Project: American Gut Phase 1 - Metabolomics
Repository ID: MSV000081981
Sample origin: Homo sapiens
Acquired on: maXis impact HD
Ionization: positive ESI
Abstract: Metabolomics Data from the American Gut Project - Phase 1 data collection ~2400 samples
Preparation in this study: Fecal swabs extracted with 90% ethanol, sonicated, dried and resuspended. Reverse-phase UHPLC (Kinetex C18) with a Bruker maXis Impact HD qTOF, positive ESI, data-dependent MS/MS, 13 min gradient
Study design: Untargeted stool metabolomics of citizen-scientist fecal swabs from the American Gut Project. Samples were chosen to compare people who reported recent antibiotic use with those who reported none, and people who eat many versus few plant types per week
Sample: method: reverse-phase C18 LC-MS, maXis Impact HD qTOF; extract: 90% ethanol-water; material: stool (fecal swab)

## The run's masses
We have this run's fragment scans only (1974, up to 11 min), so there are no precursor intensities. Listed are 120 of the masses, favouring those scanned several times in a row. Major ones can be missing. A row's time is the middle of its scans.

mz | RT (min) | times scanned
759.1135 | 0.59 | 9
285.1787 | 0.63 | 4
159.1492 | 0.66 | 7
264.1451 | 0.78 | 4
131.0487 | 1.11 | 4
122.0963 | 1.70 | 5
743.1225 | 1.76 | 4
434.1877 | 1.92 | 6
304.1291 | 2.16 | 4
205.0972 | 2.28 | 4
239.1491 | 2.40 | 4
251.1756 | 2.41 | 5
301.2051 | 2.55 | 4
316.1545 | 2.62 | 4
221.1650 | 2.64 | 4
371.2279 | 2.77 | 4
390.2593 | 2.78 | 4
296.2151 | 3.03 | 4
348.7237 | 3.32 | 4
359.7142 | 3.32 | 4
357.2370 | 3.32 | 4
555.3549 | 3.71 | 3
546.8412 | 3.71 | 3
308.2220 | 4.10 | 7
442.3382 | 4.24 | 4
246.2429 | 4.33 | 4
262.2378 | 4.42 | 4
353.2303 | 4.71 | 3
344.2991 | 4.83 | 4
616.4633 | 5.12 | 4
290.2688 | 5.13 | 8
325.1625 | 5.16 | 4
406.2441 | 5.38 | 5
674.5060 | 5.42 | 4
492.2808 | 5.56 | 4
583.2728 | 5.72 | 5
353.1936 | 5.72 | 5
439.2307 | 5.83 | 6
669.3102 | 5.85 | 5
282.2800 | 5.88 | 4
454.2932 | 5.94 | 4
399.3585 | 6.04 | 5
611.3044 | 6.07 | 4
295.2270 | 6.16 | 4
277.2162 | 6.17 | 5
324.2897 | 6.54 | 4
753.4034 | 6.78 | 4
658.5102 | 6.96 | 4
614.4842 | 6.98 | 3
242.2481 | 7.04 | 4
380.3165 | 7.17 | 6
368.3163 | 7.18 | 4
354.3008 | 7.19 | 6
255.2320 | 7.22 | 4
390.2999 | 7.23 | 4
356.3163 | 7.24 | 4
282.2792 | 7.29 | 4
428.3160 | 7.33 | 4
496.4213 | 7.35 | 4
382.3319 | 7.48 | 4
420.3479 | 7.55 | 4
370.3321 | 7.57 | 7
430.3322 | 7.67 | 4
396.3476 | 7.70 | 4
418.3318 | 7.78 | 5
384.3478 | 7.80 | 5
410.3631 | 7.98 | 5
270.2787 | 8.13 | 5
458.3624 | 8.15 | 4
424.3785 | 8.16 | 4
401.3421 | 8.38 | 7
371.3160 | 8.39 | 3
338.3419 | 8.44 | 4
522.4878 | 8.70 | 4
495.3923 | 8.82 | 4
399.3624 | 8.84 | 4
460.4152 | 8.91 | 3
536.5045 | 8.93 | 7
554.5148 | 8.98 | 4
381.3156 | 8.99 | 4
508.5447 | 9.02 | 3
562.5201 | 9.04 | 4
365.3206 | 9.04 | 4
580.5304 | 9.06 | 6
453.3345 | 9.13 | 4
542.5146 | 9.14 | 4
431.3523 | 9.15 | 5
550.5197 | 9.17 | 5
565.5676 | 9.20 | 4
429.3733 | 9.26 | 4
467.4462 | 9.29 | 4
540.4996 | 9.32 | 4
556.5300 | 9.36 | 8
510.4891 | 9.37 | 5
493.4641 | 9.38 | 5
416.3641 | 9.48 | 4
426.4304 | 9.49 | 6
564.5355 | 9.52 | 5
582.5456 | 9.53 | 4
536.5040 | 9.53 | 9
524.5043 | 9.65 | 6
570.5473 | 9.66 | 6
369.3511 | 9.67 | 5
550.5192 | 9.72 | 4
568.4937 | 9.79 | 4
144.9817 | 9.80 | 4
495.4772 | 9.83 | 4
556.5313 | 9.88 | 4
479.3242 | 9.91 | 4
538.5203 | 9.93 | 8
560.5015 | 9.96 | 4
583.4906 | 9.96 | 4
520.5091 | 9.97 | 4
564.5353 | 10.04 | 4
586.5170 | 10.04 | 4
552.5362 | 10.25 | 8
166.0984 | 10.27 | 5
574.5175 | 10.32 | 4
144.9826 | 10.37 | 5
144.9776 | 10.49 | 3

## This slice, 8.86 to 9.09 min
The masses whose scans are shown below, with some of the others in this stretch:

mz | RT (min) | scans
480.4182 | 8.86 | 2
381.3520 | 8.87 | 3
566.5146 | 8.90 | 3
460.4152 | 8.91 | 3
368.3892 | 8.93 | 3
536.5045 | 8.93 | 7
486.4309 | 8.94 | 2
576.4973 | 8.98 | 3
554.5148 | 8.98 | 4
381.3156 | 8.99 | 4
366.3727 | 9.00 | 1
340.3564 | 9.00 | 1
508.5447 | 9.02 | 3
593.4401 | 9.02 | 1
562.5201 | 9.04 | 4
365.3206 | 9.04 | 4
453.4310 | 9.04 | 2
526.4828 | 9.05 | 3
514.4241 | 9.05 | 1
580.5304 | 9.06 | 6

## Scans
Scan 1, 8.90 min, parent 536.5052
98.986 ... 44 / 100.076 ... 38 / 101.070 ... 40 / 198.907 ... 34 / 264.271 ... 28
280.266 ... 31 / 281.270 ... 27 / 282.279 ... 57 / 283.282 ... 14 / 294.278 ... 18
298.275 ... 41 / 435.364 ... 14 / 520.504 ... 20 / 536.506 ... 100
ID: Ion formula probably C34H66NO3+. This scan alone may not settle the call.

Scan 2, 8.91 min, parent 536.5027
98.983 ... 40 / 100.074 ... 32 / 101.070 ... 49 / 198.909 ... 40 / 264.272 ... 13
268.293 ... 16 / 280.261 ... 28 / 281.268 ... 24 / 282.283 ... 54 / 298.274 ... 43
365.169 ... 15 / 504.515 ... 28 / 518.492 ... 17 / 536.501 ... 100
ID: Composition C34H66NO3+; not identified further. This scan alone may not settle the call. Much of the strong signal is not assigned to this ion.

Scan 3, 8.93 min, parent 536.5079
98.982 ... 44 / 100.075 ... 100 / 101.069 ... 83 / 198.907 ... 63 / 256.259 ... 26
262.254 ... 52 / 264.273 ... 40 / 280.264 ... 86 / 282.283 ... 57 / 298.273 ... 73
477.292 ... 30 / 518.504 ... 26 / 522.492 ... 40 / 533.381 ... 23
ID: Formula: undetermined. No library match.

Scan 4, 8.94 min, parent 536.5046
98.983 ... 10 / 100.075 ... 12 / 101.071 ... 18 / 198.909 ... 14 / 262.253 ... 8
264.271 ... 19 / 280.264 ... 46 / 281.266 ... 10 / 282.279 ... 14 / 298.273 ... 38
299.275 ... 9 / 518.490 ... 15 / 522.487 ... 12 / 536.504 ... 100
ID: Composition C34H66NO3+; not identified further.

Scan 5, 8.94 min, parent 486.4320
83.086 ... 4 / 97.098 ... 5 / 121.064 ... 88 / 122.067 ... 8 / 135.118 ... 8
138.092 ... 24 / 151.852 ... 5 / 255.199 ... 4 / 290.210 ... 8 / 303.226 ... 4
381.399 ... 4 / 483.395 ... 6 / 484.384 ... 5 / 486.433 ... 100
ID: Formula candidates: C32H56NO2+ 0.29. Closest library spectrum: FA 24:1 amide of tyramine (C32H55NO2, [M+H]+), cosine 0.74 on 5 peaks; too weak to name it.

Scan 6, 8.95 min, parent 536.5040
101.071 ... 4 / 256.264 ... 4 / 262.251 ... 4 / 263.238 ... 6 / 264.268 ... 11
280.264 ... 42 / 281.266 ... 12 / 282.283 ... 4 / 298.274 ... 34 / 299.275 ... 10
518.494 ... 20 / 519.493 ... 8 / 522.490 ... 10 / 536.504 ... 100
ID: C34H66NO3+; most likely C34H65NO3 as [M+H]+. No structure assigned.
Peak formulas, by exact mass:
536.504 = C34H66NO3+ (precursor)
518.494 = C34H64NO2+
298.274 = C18H36NO2+
280.264 = C18H34NO+
264.268 = C18H34N+
262.251 = C18H32N+
256.264 = C16H34NO+

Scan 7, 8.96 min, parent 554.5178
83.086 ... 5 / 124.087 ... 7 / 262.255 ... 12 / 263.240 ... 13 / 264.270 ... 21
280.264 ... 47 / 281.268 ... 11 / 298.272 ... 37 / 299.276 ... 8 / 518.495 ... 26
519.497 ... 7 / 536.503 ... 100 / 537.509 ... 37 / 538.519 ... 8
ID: Lipid Cer 34:1;O3 (C34H67NO4, [M+H]+); chains and positions are not fixed.
Peak formulas, by exact mass:
536.503 = C34H66NO3+
518.495 = C34H64NO2+
280.264 = C18H34NO+
83.086 = C6H11+

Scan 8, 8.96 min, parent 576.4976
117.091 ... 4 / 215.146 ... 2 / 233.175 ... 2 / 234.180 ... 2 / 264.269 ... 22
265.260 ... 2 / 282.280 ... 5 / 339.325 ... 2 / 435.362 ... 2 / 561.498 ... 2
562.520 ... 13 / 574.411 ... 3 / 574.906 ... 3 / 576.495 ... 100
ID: Comes out with scan 7, and together they fit one molecule, C34H67NO4, as [M+H]+ there and [M+Na]+ here. Probably Cer 34:1;O3, C34H67NO4, as [M+Na]+. Another ion of the same compound would help confirm this.
Peak formulas, by exact mass:
576.495 = C34H67NNaO4+ (precursor)
339.325 = C22H43O2+
264.269 = C18H34N+
233.175 = C12H25O4+
117.091 = C6H13O2+

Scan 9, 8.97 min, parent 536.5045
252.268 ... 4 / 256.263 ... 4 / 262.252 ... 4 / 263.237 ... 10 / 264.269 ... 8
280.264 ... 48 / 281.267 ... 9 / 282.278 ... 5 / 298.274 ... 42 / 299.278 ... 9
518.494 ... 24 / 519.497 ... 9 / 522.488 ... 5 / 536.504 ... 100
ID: Elutes with scan 7, and together they fit one molecule, C34H67NO4, as [M+H]+ there and [M+H-H2O]+ here. The ion is then C34H66NO3+.
Peak formulas, by exact mass:
536.504 = C34H66NO3+ (precursor)
522.488 = C33H64NO3+
518.494 = C34H64NO2+
298.274 = C18H36NO2+
282.278 = C18H36NO+
280.264 = C18H34NO+
264.269 = C18H34N+
263.237 = C18H31O+
262.252 = C18H32N+
256.263 = C16H34NO+
252.268 = C17H34N+

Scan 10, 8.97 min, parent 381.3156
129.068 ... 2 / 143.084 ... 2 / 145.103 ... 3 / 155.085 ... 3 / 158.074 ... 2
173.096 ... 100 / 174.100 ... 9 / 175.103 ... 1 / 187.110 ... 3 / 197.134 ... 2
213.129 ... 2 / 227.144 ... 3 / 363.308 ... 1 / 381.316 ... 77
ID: Formula candidates: C27H41O+ 0.83. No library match.

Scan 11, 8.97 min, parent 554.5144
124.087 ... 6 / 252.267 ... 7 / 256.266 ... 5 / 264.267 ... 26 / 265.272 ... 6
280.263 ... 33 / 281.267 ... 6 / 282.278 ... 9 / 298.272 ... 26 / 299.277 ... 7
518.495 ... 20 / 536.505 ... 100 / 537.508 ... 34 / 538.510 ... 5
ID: Lipid Cer 34:1;O3 (C34H67NO4, [M+H]+); chains and positions are not fixed.
Peak formulas, by exact mass:
536.505 = C34H66NO3+
518.495 = C34H64NO2+
298.272 = C18H36NO2+
282.278 = C18H36NO+
280.263 = C18H34NO+
264.267 = C18H34N+

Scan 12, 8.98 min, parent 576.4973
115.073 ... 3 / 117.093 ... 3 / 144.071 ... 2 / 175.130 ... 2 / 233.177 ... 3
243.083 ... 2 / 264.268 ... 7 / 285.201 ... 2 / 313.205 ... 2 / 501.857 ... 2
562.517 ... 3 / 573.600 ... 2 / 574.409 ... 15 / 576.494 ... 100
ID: Comes out with scan 7, and together they fit one molecule, C34H67NO4, as [M+H]+ there and [M+Na]+ here. So this ion is probably C34H67NNaO4+.

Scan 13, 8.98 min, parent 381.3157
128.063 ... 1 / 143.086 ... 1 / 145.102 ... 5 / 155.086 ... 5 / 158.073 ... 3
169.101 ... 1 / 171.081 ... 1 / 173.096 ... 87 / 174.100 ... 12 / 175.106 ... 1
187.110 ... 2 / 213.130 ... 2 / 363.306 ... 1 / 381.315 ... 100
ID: Ion formula probably C27H41O+.
Candidates for C27H40O [M+H]+, with the chance of each:
14% CC(C)CCCC(C)C1CCC2C3=C(CCC21C)C1(C)CCC(=O)C=C1C=C3 (in silico)
86% none of these
Peak formulas, by exact mass:
381.315 = C27H41O+ (precursor)
173.096 = C12H13O+
155.086 = C12H11+
145.102 = C11H13+

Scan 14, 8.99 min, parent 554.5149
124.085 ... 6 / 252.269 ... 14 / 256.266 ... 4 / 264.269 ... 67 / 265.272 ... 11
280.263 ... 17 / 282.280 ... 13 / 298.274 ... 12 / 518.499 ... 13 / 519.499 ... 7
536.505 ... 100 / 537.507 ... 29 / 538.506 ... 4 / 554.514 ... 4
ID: Lipid Cer 34:1;O3 (C34H67NO4, [M+H]+); chains and positions are not fixed.
Peak formulas, by exact mass:
554.514 = C34H68NO4+ (precursor)
536.505 = C34H66NO3+
298.274 = C18H36NO2+
280.263 = C18H34NO+
264.269 = C18H34N+
252.269 = C17H34N+

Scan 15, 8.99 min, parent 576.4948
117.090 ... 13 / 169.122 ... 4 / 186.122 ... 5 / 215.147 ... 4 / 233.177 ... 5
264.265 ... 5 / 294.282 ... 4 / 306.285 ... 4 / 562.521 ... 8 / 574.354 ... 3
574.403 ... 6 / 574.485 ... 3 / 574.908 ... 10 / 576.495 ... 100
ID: Comes out with scan 7, and the two masses fit one molecule, C34H67NO4, as [M+H]+ there and [M+Na]+ here. That would make the ion C34H67NNaO4+.

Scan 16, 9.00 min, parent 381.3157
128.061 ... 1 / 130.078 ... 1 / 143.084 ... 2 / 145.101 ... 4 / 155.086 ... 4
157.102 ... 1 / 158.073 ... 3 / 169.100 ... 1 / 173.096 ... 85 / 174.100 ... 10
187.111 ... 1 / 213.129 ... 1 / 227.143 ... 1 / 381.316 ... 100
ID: Ion formula probably C27H41O+.
Peak formulas, by exact mass:
381.316 = C27H41O+ (precursor)
173.096 = C12H13O+
155.086 = C12H11+
145.101 = C11H13+

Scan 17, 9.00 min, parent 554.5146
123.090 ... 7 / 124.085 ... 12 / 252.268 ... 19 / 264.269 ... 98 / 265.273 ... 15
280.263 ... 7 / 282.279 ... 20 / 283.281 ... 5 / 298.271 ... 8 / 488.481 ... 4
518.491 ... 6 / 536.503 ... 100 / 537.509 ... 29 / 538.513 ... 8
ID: C34H68NO4+; most likely C34H67NO4 as [M+H]+. No structure assigned. Class: Organooxygen compounds.
Peak formulas, by exact mass:
536.503 = C34H66NO3+
518.491 = C34H64NO2+
488.481 = C33H62NO+
282.279 = C18H36NO+
280.263 = C18H34NO+
264.269 = C18H34N+
252.268 = C17H34N+

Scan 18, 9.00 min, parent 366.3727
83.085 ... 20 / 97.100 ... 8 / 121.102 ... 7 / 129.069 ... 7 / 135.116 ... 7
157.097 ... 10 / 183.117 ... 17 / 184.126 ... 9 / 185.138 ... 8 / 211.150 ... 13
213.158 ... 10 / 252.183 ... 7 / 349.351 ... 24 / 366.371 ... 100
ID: Ion formula probably C24H48NO+.

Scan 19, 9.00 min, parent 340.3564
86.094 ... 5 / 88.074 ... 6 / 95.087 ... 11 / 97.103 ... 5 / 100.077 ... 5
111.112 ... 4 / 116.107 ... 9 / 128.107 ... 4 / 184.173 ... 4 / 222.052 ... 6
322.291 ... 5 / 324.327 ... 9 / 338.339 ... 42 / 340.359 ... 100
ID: Ion formula probably C22H46NO+. This scan alone may not settle the call.

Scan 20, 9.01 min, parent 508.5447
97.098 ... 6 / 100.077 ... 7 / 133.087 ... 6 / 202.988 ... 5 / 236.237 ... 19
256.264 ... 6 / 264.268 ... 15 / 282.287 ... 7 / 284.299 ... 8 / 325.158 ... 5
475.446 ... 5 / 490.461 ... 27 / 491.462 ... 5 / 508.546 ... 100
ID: Ion formula probably C34H70NO+. This scan alone may not settle the call.

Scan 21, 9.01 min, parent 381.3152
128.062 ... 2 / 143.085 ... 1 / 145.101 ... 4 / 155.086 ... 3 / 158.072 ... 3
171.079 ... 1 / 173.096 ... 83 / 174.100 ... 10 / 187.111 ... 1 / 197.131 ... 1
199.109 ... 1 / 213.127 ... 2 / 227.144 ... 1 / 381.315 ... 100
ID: Ion formula probably C27H41O+.
Peak formulas, by exact mass:
381.315 = C27H41O+ (precursor)
173.096 = C12H13O+
155.086 = C12H11+
145.101 = C11H13+

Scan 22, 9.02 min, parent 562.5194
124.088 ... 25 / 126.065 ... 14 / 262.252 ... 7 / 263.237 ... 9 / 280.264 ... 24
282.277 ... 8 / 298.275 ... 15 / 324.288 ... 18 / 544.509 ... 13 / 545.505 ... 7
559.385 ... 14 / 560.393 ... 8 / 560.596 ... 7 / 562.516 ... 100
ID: Ion formula probably C36H68NO3+.

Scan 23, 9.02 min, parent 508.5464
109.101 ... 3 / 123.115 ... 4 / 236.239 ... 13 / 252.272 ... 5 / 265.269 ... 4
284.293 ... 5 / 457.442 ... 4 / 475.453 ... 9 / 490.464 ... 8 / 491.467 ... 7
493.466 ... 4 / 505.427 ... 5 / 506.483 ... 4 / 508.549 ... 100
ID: Small ions: 109.101 C8H13+. Formula: undetermined. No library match.

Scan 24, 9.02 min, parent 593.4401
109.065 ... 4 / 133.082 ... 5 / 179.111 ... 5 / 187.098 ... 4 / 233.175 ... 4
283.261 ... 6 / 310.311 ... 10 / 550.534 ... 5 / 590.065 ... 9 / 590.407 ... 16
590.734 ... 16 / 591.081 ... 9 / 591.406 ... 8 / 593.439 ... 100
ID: Ion formula probably C30H61N2O9+. This scan alone may not settle the call.

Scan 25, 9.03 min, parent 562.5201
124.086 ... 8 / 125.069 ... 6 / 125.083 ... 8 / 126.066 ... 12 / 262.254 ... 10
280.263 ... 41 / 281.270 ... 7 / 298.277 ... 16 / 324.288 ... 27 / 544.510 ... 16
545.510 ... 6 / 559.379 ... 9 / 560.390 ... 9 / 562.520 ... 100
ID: Probably Cer 36:3;O2, C36H67NO3, as [M+H]+.
Peak formulas, by exact mass:
562.520 = C36H68NO3+ (precursor)
544.510 = C36H66NO2+
324.288 = C20H38NO2+
280.263 = C18H34NO+

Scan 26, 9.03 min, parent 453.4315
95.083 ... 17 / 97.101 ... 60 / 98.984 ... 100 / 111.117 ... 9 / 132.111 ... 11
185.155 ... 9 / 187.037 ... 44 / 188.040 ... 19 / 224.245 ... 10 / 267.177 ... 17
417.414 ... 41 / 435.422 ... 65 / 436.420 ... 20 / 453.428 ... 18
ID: Small ions: 111.117 C8H15+, 97.101 C7H13+. Formula: undetermined. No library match.

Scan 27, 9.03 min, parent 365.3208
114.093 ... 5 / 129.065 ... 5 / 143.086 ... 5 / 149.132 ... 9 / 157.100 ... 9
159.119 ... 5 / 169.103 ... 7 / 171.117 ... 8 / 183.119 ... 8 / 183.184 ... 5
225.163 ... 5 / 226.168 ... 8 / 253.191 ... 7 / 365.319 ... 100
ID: Ion formula probably C27H41+. This scan alone may not settle the call.

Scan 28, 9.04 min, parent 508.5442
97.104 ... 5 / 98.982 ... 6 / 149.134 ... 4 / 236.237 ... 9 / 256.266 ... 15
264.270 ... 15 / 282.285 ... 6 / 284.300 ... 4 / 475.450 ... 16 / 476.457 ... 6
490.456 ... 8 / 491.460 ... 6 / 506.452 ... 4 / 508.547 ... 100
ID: Ion formula probably C34H70NO+. This scan alone may not settle the call.

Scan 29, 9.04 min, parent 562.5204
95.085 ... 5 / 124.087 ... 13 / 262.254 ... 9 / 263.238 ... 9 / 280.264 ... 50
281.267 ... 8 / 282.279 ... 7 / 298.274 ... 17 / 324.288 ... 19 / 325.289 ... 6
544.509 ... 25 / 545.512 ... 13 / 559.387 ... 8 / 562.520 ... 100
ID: Composition C36H68NO3+; not identified further.
Peak formulas, by exact mass:
562.520 = C36H68NO3+ (precursor)
544.509 = C36H66NO2+
324.288 = C20H38NO2+
298.274 = C18H36NO2+
282.279 = C18H36NO+
280.264 = C18H34NO+
95.085 = C7H11+

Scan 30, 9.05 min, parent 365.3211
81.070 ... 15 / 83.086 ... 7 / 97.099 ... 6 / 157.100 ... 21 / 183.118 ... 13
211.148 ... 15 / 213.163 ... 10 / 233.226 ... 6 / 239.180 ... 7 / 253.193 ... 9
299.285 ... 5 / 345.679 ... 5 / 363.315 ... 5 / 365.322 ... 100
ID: Small ions: 83.086 C6H11+, 81.070 C6H9+. Formula: undetermined. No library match.

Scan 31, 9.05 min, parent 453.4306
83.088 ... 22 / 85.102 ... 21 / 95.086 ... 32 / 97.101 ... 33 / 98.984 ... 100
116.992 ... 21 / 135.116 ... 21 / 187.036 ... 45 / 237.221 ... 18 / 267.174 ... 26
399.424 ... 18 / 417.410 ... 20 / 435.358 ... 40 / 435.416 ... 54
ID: Losses from the precursor: 2 H2O to 417.410. Small ions: 135.116 C10H15+, 97.101 C7H13+, 95.086 C7H11+, 85.102 C6H13+. Formula: undetermined. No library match.

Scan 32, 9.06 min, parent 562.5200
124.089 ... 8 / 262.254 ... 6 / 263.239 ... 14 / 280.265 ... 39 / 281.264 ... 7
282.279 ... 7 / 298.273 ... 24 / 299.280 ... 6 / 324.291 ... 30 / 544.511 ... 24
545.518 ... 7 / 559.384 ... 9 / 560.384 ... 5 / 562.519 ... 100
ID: Ion formula probably C36H68NO3+. This scan alone may not settle the call.

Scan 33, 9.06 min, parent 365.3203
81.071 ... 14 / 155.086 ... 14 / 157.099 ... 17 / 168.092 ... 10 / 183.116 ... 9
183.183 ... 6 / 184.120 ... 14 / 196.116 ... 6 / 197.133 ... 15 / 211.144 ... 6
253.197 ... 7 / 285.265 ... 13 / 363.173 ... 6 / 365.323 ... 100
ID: Formula: undetermined. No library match.

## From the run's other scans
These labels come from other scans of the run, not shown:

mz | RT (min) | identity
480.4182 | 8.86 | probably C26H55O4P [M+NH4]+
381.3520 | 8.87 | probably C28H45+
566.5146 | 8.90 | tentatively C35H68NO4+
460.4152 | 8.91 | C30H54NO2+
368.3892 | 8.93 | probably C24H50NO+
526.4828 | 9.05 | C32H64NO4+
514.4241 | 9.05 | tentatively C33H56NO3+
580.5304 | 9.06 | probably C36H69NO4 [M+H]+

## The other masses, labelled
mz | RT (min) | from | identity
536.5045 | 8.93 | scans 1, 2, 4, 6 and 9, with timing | probably [M+H-H2O]+ of the molecule that gives 554.5148 (Cer 34:1;O3)
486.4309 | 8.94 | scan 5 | unknown
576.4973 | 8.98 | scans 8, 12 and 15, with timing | probably [M+Na]+ of the molecule that gives 554.5148 (Cer 34:1;O3)
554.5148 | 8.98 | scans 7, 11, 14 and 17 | Cer 34:1;O3, C34H67NO4 [M+H]+
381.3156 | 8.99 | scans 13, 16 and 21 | tentatively C27H41O+
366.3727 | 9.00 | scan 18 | tentatively C24H48NO+
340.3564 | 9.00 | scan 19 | tentatively C22H46NO+
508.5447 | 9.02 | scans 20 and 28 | tentatively C34H70NO+
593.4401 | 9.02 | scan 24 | tentatively C30H61N2O9+
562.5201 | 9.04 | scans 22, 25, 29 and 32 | likely Cer 36:3;O2, C36H67NO3 [M+H]+
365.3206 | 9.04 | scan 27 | tentatively C27H41+
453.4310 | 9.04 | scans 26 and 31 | unknown

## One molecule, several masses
- At 8.98 min, 3 masses probably come from one molecule, Cer 34:1;O3 (C34H67NO4): 554.5148 [M+H]+, 576.4973 [M+Na]+ and 536.5045 [M+H-H2O]+.